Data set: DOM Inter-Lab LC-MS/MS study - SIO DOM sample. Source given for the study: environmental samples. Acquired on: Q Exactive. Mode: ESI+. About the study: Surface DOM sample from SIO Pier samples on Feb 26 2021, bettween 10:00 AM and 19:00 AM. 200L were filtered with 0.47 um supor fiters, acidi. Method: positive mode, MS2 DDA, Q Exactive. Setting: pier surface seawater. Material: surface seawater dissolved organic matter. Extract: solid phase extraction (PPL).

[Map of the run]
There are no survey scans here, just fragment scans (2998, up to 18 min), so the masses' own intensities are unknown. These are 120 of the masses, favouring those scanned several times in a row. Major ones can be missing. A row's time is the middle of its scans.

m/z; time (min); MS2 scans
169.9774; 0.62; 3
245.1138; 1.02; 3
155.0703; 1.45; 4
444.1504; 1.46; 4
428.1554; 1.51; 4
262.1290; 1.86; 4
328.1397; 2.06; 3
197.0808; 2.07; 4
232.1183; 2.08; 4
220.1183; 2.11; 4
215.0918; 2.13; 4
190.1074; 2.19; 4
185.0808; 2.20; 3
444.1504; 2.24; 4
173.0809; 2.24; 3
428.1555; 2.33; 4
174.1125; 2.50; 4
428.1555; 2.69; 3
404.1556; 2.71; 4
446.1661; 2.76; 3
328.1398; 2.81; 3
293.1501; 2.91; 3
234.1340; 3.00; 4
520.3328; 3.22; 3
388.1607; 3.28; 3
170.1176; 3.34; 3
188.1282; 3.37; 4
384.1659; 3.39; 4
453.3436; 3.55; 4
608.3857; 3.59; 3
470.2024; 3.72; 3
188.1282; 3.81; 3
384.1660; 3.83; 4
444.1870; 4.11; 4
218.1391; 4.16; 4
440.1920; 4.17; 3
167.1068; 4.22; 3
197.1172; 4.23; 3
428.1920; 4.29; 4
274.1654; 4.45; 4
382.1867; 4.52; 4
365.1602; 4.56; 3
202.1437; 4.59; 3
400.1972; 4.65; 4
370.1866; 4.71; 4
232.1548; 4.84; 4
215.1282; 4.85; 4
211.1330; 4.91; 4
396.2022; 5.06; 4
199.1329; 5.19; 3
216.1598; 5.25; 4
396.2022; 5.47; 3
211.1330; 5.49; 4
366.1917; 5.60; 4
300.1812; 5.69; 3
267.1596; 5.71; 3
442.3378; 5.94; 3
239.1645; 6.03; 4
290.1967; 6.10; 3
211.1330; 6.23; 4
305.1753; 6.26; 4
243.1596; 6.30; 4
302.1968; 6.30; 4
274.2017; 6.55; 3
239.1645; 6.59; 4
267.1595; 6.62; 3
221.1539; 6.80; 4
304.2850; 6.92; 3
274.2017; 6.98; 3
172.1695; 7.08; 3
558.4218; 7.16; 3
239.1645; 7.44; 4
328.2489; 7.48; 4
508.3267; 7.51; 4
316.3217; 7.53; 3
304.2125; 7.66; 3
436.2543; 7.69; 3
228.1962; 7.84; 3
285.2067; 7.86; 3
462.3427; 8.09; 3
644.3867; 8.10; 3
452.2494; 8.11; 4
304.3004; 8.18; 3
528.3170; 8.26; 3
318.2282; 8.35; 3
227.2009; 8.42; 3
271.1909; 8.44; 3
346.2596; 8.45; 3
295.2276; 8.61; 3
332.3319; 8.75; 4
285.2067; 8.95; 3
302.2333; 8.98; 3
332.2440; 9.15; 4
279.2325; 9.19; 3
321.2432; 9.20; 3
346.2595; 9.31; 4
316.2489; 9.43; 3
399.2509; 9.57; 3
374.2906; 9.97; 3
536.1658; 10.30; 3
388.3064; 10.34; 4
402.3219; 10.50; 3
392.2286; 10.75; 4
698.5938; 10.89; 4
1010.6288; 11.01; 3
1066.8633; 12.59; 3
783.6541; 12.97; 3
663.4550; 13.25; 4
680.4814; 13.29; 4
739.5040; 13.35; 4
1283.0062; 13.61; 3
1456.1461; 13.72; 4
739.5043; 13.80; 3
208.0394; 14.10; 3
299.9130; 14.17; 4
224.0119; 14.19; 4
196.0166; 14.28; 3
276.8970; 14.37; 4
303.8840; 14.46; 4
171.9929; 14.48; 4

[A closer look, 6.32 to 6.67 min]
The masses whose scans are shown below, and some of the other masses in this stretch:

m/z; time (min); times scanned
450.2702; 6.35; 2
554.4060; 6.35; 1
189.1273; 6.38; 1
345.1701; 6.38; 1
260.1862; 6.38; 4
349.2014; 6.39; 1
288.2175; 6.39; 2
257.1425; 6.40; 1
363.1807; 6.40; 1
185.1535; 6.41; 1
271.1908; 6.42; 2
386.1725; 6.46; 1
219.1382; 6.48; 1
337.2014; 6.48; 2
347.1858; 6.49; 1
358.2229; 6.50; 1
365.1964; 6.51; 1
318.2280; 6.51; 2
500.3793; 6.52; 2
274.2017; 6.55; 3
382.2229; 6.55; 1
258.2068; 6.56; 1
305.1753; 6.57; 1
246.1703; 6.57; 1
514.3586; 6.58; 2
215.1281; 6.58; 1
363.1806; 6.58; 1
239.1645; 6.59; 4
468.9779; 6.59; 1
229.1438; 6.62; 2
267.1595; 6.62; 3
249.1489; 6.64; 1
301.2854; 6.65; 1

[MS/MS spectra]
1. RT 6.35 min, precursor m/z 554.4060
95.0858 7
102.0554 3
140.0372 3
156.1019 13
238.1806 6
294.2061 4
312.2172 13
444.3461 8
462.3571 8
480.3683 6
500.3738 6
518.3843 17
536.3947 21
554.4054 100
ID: Ion C31H56NO7+, likely [M+H]+ of C31H55NO7; structure open.
Peak assignments: 95.0858 C7H11+ | 102.0554 C4H8NO2+ | 156.1019 C8H14NO2+ | 238.1806 C14H24NO2+ | 294.2061 C17H28NO3+ | 312.2172 C17H30NO4+ | 444.3461 C28H46NO3+ | 462.3571 C28H48NO4+ loss of C3H8O3 | 480.3683 C28H50NO5+ loss of C3H6O2 | 500.3738 C31H50NO4+ loss of 3 H2O | 518.3843 C31H52NO5+ loss of 2 H2O | 536.3947 C31H54NO6+ loss of H2O | 554.4054 C31H56NO7+ precursor

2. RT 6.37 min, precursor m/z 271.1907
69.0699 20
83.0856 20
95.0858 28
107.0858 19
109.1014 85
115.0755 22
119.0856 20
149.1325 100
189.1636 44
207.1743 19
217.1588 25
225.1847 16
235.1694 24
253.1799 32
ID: The ion is C15H27O4+.
Peak assignments: 69.0699 C5H9+ | 83.0856 C6H11+ | 95.0858 C7H11+ | 107.0858 C8H11+ | 109.1014 C8H13+ | 115.0755 C6H11O2+ | 119.0856 C9H11+ | 149.1325 C11H17+ | 189.1636 C14H21+ | 207.1743 C14H23O+ loss of CH2O2 + H2O | 217.1588 C15H21O+ loss of 3 H2O | 225.1847 C14H25O2+ loss of CH2O2 | 235.1694 C15H23O2+ loss of 2 H2O | 253.1799 C15H25O3+ loss of H2O

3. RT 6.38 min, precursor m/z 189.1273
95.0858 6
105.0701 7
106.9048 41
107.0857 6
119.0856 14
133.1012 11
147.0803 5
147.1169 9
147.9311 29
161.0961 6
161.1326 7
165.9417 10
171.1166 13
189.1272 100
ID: Best ion formula, uncertain: C13H17O+.
Peak assignments: 95.0858 C7H11+ loss of C6H6O | 105.0701 C8H9+ loss of C5H8O | 107.0857 C8H11+ loss of C5H6O | 119.0856 C9H11+ loss of C4H6O | 133.1012 C10H13+ loss of C3H4O | 147.0803 C10H11O+ loss of C3H6 | 147.1169 C11H15+ loss of C2H2O | 161.0961 C11H13O+ loss of C2H4 | 161.1326 C12H17+ loss of CO | 171.1166 C13H15+ loss of H2O | 189.1272 C13H17O+ precursor

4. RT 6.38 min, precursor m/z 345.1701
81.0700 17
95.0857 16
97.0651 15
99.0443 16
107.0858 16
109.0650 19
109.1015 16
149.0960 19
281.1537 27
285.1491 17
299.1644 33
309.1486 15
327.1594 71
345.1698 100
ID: The ion is C20H25O5+.
Peak assignments: 81.0700 C6H9+ | 95.0857 C7H11+ | 97.0651 C6H9O+ | 99.0443 C5H7O2+ | 107.0858 C8H11+ | 109.0650 C7H9O+ | 109.1015 C8H13+ | 149.0960 C10H13O+ | 281.1537 C19H21O2+ loss of CH2O2 + H2O | 285.1491 C18H21O3+ loss of C2H4O2 | 299.1644 C19H23O3+ loss of CH2O2 | 309.1486 C20H21O3+ loss of 2 H2O | 327.1594 C20H23O4+ loss of H2O | 345.1698 C20H25O5+ precursor

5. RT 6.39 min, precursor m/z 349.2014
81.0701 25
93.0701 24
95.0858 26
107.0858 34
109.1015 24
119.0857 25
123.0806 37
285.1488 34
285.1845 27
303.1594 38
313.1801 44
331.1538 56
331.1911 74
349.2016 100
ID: The ion is C20H29O5+.
Peak assignments: 81.0701 C6H9+ | 93.0701 C7H9+ | 95.0858 C7H11+ | 107.0858 C8H11+ | 109.1015 C8H13+ | 119.0857 C9H11+ | 285.1488 C18H21O3+ | 285.1845 C19H25O2+ loss of CH2O2 + H2O | 303.1594 C18H23O4+ loss of C2H6O | 313.1801 C20H25O3+ loss of 2 H2O | 331.1911 C20H27O4+ loss of H2O | 349.2016 C20H29O5+ precursor

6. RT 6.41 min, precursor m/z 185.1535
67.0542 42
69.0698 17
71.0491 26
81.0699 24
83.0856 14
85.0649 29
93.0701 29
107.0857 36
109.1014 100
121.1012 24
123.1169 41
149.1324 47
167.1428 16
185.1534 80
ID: Ion C11H21O2+, likely [M+H]+ of C11H20O2; structure open.
Peak assignments: 67.0542 C5H7+ | 69.0698 C5H9+ | 71.0491 C4H7O+ | 81.0699 C6H9+ | 83.0856 C6H11+ | 85.0649 C5H9O+ | 93.0701 C7H9+ | 107.0857 C8H11+ | 109.1014 C8H13+ loss of C3H8O2 | 123.1169 C9H15+ loss of C2H6O2 | 149.1324 C11H17+ loss of 2 H2O | 167.1428 C11H19O+ loss of H2O | 185.1534 C11H21O2+ precursor

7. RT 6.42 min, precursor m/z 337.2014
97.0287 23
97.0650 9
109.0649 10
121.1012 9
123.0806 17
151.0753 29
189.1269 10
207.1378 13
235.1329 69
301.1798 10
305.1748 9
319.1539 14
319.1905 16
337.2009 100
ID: The ion is C19H29O5+.
Peak assignments: 97.0287 C5H5O2+ | 97.0650 C6H9O+ | 109.0649 C7H9O+ | 151.0753 C9H11O2+ | 189.1269 C13H17O+ | 207.1378 C13H19O2+ | 235.1329 C14H19O3+ | 301.1798 C19H25O3+ loss of 2 H2O | 305.1748 C18H25O4+ loss of CH4O | 319.1905 C19H27O4+ loss of H2O | 337.2009 C19H29O5+ precursor

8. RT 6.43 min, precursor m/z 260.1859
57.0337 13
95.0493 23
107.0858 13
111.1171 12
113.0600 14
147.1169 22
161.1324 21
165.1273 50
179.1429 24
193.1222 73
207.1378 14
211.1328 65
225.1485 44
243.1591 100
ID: The ion is C13H26NO4+.
Peak assignments: 57.0337 C3H5O+ | 95.0493 C6H7O+ | 107.0858 C8H11+ | 111.1171 C8H15+ | 113.0600 C6H9O2+ | 147.1169 C11H15+ | 161.1324 C12H17+ | 165.1273 C11H17O+ | 179.1429 C12H19O+ | 193.1222 C12H17O2+ | 207.1378 C13H19O2+ loss of 2 H2O + NH3 | 211.1328 C12H19O3+ | 225.1485 C13H21O3+ loss of H2O + NH3 | 243.1591 C13H23O4+ loss of NH3

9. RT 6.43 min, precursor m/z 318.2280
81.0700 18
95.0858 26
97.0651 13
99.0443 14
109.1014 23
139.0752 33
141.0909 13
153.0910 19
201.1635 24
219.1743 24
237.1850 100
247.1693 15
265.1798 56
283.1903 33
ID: The ion is C16H32NO5+.
Peak assignments: 81.0700 C6H9+ | 95.0858 C7H11+ | 97.0651 C6H9O+ | 99.0443 C5H7O2+ | 109.1014 C8H13+ | 139.0752 C8H11O2+ | 141.0909 C8H13O2+ | 153.0910 C9H13O2+ | 201.1635 C15H21+ | 219.1743 C15H23O+ | 237.1850 C15H25O2+ | 247.1693 C16H23O2+ | 265.1798 C16H25O3+ loss of 2 H2O + NH3 | 283.1903 C16H27O4+ loss of H2O + NH3

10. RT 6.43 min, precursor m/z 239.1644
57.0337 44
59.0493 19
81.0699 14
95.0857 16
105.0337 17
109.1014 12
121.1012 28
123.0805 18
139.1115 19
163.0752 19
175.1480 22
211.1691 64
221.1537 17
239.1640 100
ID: The ion is C14H23O3+.
Peak assignments: 57.0337 C3H5O+ | 59.0493 C3H7O+ | 81.0699 C6H9+ | 95.0857 C7H11+ | 105.0337 C7H5O+ | 109.1014 C8H13+ | 139.1115 C9H15O+ | 175.1480 C13H19+ loss of CH2O2 + H2O | 211.1691 C13H23O2+ loss of CO | 221.1537 C14H21O2+ loss of H2O | 239.1640 C14H23O3+ precursor

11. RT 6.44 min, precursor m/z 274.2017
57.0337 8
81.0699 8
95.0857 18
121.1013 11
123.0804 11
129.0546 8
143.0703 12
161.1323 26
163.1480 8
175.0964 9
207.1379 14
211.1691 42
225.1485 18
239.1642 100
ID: The ion is C14H28NO4+.
Peak assignments: 57.0337 C3H5O+ | 81.0699 C6H9+ | 95.0857 C7H11+ | 129.0546 C6H9O3+ | 143.0703 C7H11O3+ | 161.1323 C12H17+ | 163.1480 C12H19+ | 175.0964 C8H15O4+ loss of C6H13N | 207.1379 C13H19O2+ | 211.1691 C13H23O2+ loss of CH5NO2 | 225.1485 C13H21O3+ | 239.1642 C14H23O3+ loss of H2O + NH3

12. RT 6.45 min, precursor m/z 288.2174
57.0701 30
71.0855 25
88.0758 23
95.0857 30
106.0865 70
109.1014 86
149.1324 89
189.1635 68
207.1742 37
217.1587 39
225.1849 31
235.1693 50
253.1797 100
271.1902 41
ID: The ion is C15H30NO4+.
Peak assignments: 57.0701 C4H9+ | 71.0855 C5H11+ | 95.0857 C7H11+ | 109.1014 C8H13+ | 149.1324 C11H17+ | 189.1635 C14H21+ | 207.1742 C14H23O+ | 217.1587 C15H21O+ | 225.1849 C14H25O2+ loss of CH5NO2 | 235.1693 C15H23O2+ loss of 2 H2O + NH3 | 253.1797 C15H25O3+ loss of H2O + NH3 | 271.1902 C15H27O4+ loss of NH3

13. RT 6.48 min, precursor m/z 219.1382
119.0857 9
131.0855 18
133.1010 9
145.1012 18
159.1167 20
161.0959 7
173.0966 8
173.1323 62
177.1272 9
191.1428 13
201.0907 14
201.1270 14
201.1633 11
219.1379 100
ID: The ion is C14H19O2+.
Peak assignments: 119.0857 C9H11+ | 131.0855 C10H11+ loss of C4H8O2 | 133.1010 C10H13+ loss of C4H6O2 | 145.1012 C11H13+ loss of C3H6O2 | 159.1167 C12H15+ loss of C2H4O2 | 161.0959 C11H13O+ loss of C3H6O | 173.0966 C12H13O+ loss of C2H6O | 173.1323 C13H17+ loss of CH2O2 | 177.1272 C12H17O+ loss of C2H2O | 191.1428 C13H19O+ loss of CO | 201.1270 C14H17O+ loss of H2O | 219.1379 C14H19O2+ precursor

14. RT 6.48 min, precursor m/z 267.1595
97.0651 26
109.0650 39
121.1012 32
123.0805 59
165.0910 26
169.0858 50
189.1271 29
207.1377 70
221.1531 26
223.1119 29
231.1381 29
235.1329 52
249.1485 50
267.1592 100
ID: The ion is C15H23O4+.
Peak assignments: 97.0651 C6H9O+ | 109.0650 C7H9O+ | 165.0910 C10H13O2+ | 169.0858 C9H13O3+ loss of C6H10O | 189.1271 C13H17O+ loss of C2H6O3 | 207.1377 C13H19O2+ loss of C2H4O2 | 221.1531 C14H21O2+ loss of CH2O2 | 231.1381 C15H19O2+ loss of 2 H2O | 235.1329 C14H19O3+ loss of CH4O | 249.1485 C15H21O3+ loss of H2O | 267.1592 C15H23O4+ precursor

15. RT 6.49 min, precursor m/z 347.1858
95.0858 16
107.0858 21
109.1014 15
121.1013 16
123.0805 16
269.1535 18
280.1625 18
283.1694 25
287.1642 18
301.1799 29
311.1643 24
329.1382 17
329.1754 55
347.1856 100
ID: The ion is C20H27O5+.
Peak assignments: 95.0858 C7H11+ | 107.0858 C8H11+ | 109.1014 C8H13+ | 269.1535 C18H21O2+ loss of C2H6O3 | 283.1694 C19H23O2+ loss of CH2O2 + H2O | 287.1642 C18H23O3+ loss of C2H4O2 | 301.1799 C19H25O3+ loss of CH2O2 | 311.1643 C20H23O3+ loss of 2 H2O | 329.1754 C20H25O4+ loss of H2O | 347.1856 C20H27O5+ precursor

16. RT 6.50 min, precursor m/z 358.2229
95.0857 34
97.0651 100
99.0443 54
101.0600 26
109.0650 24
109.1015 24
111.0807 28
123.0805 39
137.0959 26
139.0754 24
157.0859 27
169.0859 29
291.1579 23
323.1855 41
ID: The ion is C18H32NO6+.
Peak assignments: 95.0857 C7H11+ | 97.0651 C6H9O+ | 99.0443 C5H7O2+ | 101.0600 C5H9O2+ | 109.0650 C7H9O+ | 109.1015 C8H13+ | 111.0807 C7H11O+ | 137.0959 C9H13O+ | 139.0754 C8H11O2+ | 157.0859 C8H13O3+ | 169.0859 C9H13O3+ | 291.1579 C17H23O4+ | 323.1855 C18H27O5+ loss of H2O + NH3

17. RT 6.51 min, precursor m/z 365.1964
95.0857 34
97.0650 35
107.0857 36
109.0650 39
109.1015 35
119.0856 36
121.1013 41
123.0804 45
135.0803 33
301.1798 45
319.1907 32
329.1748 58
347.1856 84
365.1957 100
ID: The ion is C20H29O6+.
Peak assignments: 95.0857 C7H11+ | 97.0650 C6H9O+ | 107.0857 C8H11+ | 109.0650 C7H9O+ | 109.1015 C8H13+ | 119.0856 C9H11+ | 135.0803 C9H11O+ | 301.1798 C19H25O3+ loss of CH2O2 + H2O | 319.1907 C19H27O4+ loss of CH2O2 | 329.1748 C20H25O4+ loss of 2 H2O | 347.1856 C20H27O5+ loss of H2O | 365.1957 C20H29O6+ precursor

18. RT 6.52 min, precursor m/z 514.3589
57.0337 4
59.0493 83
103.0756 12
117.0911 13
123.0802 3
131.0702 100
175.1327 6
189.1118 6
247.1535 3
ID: Ion C24H52NO10+, likely [M+NH4]+ of C24H48O10; structure open.
Peak assignments: 57.0337 C3H5O+ | 59.0493 C3H7O+ | 103.0756 C5H11O2+ | 117.0911 C6H13O2+ | 131.0702 C6H11O3+ | 175.1327 C9H19O3+ | 189.1118 C9H17O4+
Possible structures for C24H48O10 [M+NH4]+ (probability): CC(O)COC(C)COC(C)COC(C)COC(C)COC(C)COC(C)COC(C)C(=O)O (in silico) 16% | CC(O)COC(C)COC(C)COC(C)C(=O)OC(C)COC(C)COC(C)COC(C)CO 8% | CC(O)COC(C)COC(C)COC(C)COC(C)COC(C)COC(C)COCCC(=O)O 4% | something else 72%

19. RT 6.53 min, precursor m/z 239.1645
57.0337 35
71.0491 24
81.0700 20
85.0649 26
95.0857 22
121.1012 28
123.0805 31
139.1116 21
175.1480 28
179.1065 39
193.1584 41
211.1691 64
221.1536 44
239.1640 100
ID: The ion is C14H23O3+.
Peak assignments: 57.0337 C3H5O+ | 71.0491 C4H7O+ | 81.0700 C6H9+ | 85.0649 C5H9O+ | 95.0857 C7H11+ | 139.1116 C9H15O+ | 175.1480 C13H19+ loss of CH2O2 + H2O | 179.1065 C11H15O2+ loss of C3H8O | 193.1584 C13H21O+ loss of CH2O2 | 211.1691 C13H23O2+ loss of CO | 221.1536 C14H21O2+ loss of H2O | 239.1640 C14H23O3+ precursor

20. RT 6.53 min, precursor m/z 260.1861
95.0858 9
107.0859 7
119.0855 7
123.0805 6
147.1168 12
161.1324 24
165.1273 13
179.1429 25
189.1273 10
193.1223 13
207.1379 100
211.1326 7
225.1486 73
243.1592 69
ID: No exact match. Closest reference: Nephrosteranic acid, CCCCCCCCCCCC1OC(=O)C(C)C1C(=O)O ([M+NH4]+ 316.2482), shifted by -56.0626 (-C4H8). That gives C13H22O4 ([M+NH4]+). The formula is firmer than the structure.
Peak assignments: 95.0858 C7H11+ | 107.0859 C8H11+ | 119.0855 C9H11+ | 147.1168 C11H15+ | 161.1324 C12H17+ | 179.1429 C12H19O+ | 189.1273 C13H17O+ | 193.1223 C12H17O2+ | 207.1379 C13H19O2+ loss of 2 H2O + NH3 | 225.1486 C13H21O3+ loss of H2O + NH3 | 243.1592 C13H23O4+ loss of NH3

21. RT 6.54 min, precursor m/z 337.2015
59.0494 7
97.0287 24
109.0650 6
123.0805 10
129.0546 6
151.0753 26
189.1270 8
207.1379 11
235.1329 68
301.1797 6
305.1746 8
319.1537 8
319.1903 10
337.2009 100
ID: The ion is C19H29O5+.
Peak assignments: 59.0494 C3H7O+ | 97.0287 C5H5O2+ | 109.0650 C7H9O+ | 129.0546 C6H9O3+ | 151.0753 C9H11O2+ | 189.1270 C13H17O+ | 207.1379 C13H19O2+ | 235.1329 C14H19O3+ | 301.1797 C19H25O3+ loss of 2 H2O | 305.1746 C18H25O4+ loss of CH4O | 319.1903 C19H27O4+ loss of H2O | 337.2009 C19H29O5+ precursor

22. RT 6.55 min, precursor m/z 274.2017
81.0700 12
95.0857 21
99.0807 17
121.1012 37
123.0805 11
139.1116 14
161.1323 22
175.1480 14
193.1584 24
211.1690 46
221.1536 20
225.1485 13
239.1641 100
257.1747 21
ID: The ion is C14H28NO4+.
Peak assignments: 81.0700 C6H9+ | 95.0857 C7H11+ | 99.0807 C6H11O+ | 139.1116 C9H15O+ | 161.1323 C12H17+ | 175.1480 C13H19+ | 193.1584 C13H21O+ | 211.1690 C13H23O2+ loss of CH5NO2 | 221.1536 C14H21O2+ loss of 2 H2O + NH3 | 225.1485 C13H21O3+ | 239.1641 C14H23O3+ loss of H2O + NH3 | 257.1747 C14H25O4+ loss of NH3

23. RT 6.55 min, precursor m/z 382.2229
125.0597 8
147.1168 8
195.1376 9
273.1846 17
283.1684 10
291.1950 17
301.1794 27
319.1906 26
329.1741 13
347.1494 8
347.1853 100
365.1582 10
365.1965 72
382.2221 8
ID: Ion C20H32NO6+, likely [M+NH4]+ of C20H28O6; structure open.
Peak assignments: 125.0597 C7H9O2+ | 147.1168 C11H15+ | 195.1376 C12H19O2+ | 273.1846 C18H25O2+ | 283.1684 C19H23O2+ | 291.1950 C18H27O3+ loss of C2H5NO3 | 301.1794 C19H25O3+ | 319.1906 C19H27O4+ loss of CH5NO2 | 329.1741 C20H25O4+ loss of 2 H2O + NH3 | 347.1853 C20H27O5+ loss of H2O + NH3 | 365.1965 C20H29O6+ loss of NH3 | 382.2221 C20H32NO6+ precursor

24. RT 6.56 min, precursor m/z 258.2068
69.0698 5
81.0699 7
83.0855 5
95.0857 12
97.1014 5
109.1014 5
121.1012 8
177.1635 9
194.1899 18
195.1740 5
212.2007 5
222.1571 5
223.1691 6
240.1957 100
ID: Ion C14H28NO3+, likely [M+H]+ of C14H27NO3; structure open. Class: Fatty Acyls.
Peak assignments: 69.0698 C5H9+ | 81.0699 C6H9+ | 83.0855 C6H11+ | 95.0857 C7H11+ | 97.1014 C7H13+ | 109.1014 C8H13+ | 177.1635 C13H21+ | 194.1899 C13H24N+ loss of CH2O2 + H2O | 195.1740 C13H23O+ loss of CH5NO2 | 212.2007 C13H26NO+ loss of CH2O2 | 223.1691 C14H23O2+ loss of H2O + NH3 | 240.1957 C14H26NO2+ loss of H2O
Possible structures for C14H27NO3 [M+H]+ (probability): 14-amino-14-oxotetradecanoic acid, NC(=O)CCCCCCCCCCCCC(=O)O (in silico) 12% | 14-amino-7-oxotetradecanoic acid, NCCCCCCCC(=O)CCCCCC(=O)O 6% | something else 82%

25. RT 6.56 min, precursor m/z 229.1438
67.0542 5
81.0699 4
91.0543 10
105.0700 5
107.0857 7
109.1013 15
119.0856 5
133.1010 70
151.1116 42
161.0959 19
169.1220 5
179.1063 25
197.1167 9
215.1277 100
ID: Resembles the [M+H]+ spectrum of 10-Methoxy-10-oxodecanoic acid (COC(=O)CCCCCCCCC(=O)O, m/z 217.1434); the precursor differs by +C. Formula C12H20O4, [M+H]+. The scaffold is a hypothesis.
Peak assignments: 67.0542 C5H7+ | 81.0699 C6H9+ | 91.0543 C7H7+ | 105.0700 C8H9+ | 107.0857 C8H11+ | 109.1013 C8H13+ | 119.0856 C9H11+ | 133.1010 C10H13+ | 151.1116 C10H15O+ loss of C2H6O3 | 161.0959 C11H13O+ | 179.1063 C11H15O2+ | 197.1167 C11H17O3+ loss of CH4O | 215.1277 C11H19O4+ loss of CH2

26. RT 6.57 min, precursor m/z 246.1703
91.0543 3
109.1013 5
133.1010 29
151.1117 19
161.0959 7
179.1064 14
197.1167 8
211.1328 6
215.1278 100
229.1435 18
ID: The ion is C12H24NO4+.
Peak assignments: 109.1013 C8H13+ | 133.1010 C10H13+ | 151.1117 C10H15O+ | 161.0959 C11H13O+ | 179.1064 C11H15O2+ | 197.1167 C11H17O3+ | 211.1328 C12H19O3+ loss of H2O + NH3 | 215.1278 C11H19O4+ loss of CH5N | 229.1435 C12H21O4+ loss of NH3

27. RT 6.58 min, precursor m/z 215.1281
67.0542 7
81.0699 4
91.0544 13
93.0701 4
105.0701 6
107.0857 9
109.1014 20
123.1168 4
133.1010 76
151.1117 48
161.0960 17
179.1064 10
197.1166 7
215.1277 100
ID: The ion is C11H19O4+.
Peak assignments: 67.0542 C5H7+ | 81.0699 C6H9+ | 91.0544 C7H7+ | 93.0701 C7H9+ | 105.0701 C8H9+ | 107.0857 C8H11+ | 109.1014 C8H13+ | 123.1168 C9H15+ loss of C2H4O4 | 133.1010 C10H13+ | 151.1117 C10H15O+ loss of CH2O2 + H2O | 161.0960 C11H13O+ loss of 3 H2O | 179.1064 C11H15O2+ loss of 2 H2O | 197.1166 C11H17O3+ loss of H2O | 215.1277 C11H19O4+ precursor

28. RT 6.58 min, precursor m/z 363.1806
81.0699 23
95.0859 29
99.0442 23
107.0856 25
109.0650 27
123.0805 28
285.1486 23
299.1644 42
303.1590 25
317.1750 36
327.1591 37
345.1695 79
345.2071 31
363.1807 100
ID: The ion is C20H27O6+.
Peak assignments: 81.0699 C6H9+ | 95.0859 C7H11+ | 99.0442 C5H7O2+ | 107.0856 C8H11+ | 109.0650 C7H9O+ | 285.1486 C18H21O3+ loss of C2H6O3 | 299.1644 C19H23O3+ loss of CH2O2 + H2O | 303.1590 C18H23O4+ loss of C2H4O2 | 317.1750 C19H25O4+ loss of CH2O2 | 327.1591 C20H23O4+ loss of 2 H2O | 345.1695 C20H25O5+ loss of H2O | 363.1807 C20H27O6+ precursor

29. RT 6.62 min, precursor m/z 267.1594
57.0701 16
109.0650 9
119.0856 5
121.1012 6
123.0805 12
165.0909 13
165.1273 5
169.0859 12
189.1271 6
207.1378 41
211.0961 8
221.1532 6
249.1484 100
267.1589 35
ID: The ion is C15H23O4+.
Peak assignments: 57.0701 C4H9+ | 109.0650 C7H9O+ | 119.0856 C9H11+ | 165.0909 C10H13O2+ | 165.1273 C11H17O+ | 169.0859 C9H13O3+ loss of C6H10O | 189.1271 C13H17O+ loss of C2H6O3 | 207.1378 C13H19O2+ loss of C2H4O2 | 211.0961 C11H15O4+ loss of C4H8 | 221.1532 C14H21O2+ loss of CH2O2 | 249.1484 C15H21O3+ loss of H2O | 267.1589 C15H23O4+ precursor

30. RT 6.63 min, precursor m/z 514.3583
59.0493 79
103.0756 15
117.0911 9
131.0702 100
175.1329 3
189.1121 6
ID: Ion C24H52NO10+, likely [M+NH4]+ of C24H48O10; structure open.
Peak assignments: 59.0493 C3H7O+ | 103.0756 C5H11O2+ | 117.0911 C6H13O2+ | 131.0702 C6H11O3+ | 189.1121 C9H17O4+
Possible structures for C24H48O10 [M+NH4]+ (probability): CC(O)COC(C)COC(C)COC(C)COC(C)COC(C)COC(C)COC(C)C(=O)O (in silico) 16% | CC(O)COC(C)COC(C)COC(C)C(=O)OC(C)COC(C)COC(C)COC(C)CO 8% | CC(O)COC(C)COC(C)COC(C)COC(C)COC(C)COC(C)COCCC(=O)O 4% | something else 72%

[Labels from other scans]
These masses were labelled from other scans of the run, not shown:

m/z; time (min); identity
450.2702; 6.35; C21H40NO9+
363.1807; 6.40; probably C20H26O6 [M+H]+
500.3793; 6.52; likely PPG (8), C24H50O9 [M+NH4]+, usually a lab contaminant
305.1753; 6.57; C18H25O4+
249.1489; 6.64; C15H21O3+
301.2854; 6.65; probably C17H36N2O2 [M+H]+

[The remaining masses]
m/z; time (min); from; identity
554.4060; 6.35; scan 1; probably C31H55NO7 [M+H]+
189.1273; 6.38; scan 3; tentatively C13H17O+
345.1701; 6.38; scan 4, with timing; probably [M+H-H2O]+ of the molecule that gives 363.1807 (C20H26O6)
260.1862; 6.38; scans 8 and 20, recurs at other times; probably C13H22O4 [M+NH4]+ (perhaps background, or a peak's tail)
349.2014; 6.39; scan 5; C20H29O5+
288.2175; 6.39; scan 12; C15H30NO4+, in a PEG-type series, so probably a contaminant
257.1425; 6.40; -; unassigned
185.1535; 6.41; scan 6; probably C11H20O2 [M+H]+
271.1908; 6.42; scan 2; C15H27O4+
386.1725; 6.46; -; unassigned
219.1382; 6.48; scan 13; C14H19O2+
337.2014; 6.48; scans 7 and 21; C19H29O5+
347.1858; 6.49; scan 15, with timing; probably [M+H-H2O]+ of the molecule that gives 382.2229 (C20H28O6)
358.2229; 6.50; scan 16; C18H32NO6+
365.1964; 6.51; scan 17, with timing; probably [M+H]+ of the molecule that gives 382.2229 (C20H28O6)
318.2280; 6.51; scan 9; C16H32NO5+
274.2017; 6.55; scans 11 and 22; C14H28NO4+
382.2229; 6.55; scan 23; probably C20H28O6 [M+NH4]+
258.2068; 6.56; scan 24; probably C14H27NO3 [M+H]+
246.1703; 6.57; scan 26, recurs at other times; C12H24NO4+ (perhaps background, or a peak's tail)
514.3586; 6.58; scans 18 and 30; probably C24H48O10 [M+NH4]+
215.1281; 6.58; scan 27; C11H19O4+
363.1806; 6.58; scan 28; C20H27O6+
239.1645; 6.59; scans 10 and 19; C14H23O3+
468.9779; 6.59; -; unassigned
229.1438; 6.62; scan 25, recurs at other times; probably C12H20O4 [M+H]+ (perhaps background, or a peak's tail)
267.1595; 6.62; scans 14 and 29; C15H23O4+

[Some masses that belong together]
- At 6.40 min, 2 masses probably come from one molecule, C20H26O6: 363.1807 [M+H]+ and 345.1701 [M+H-H2O]+.
- At 6.55 min, 3 masses probably come from one molecule, C20H28O6: 382.2229 [M+NH4]+, 365.1964 [M+H]+ and 347.1858 [M+H-H2O]+.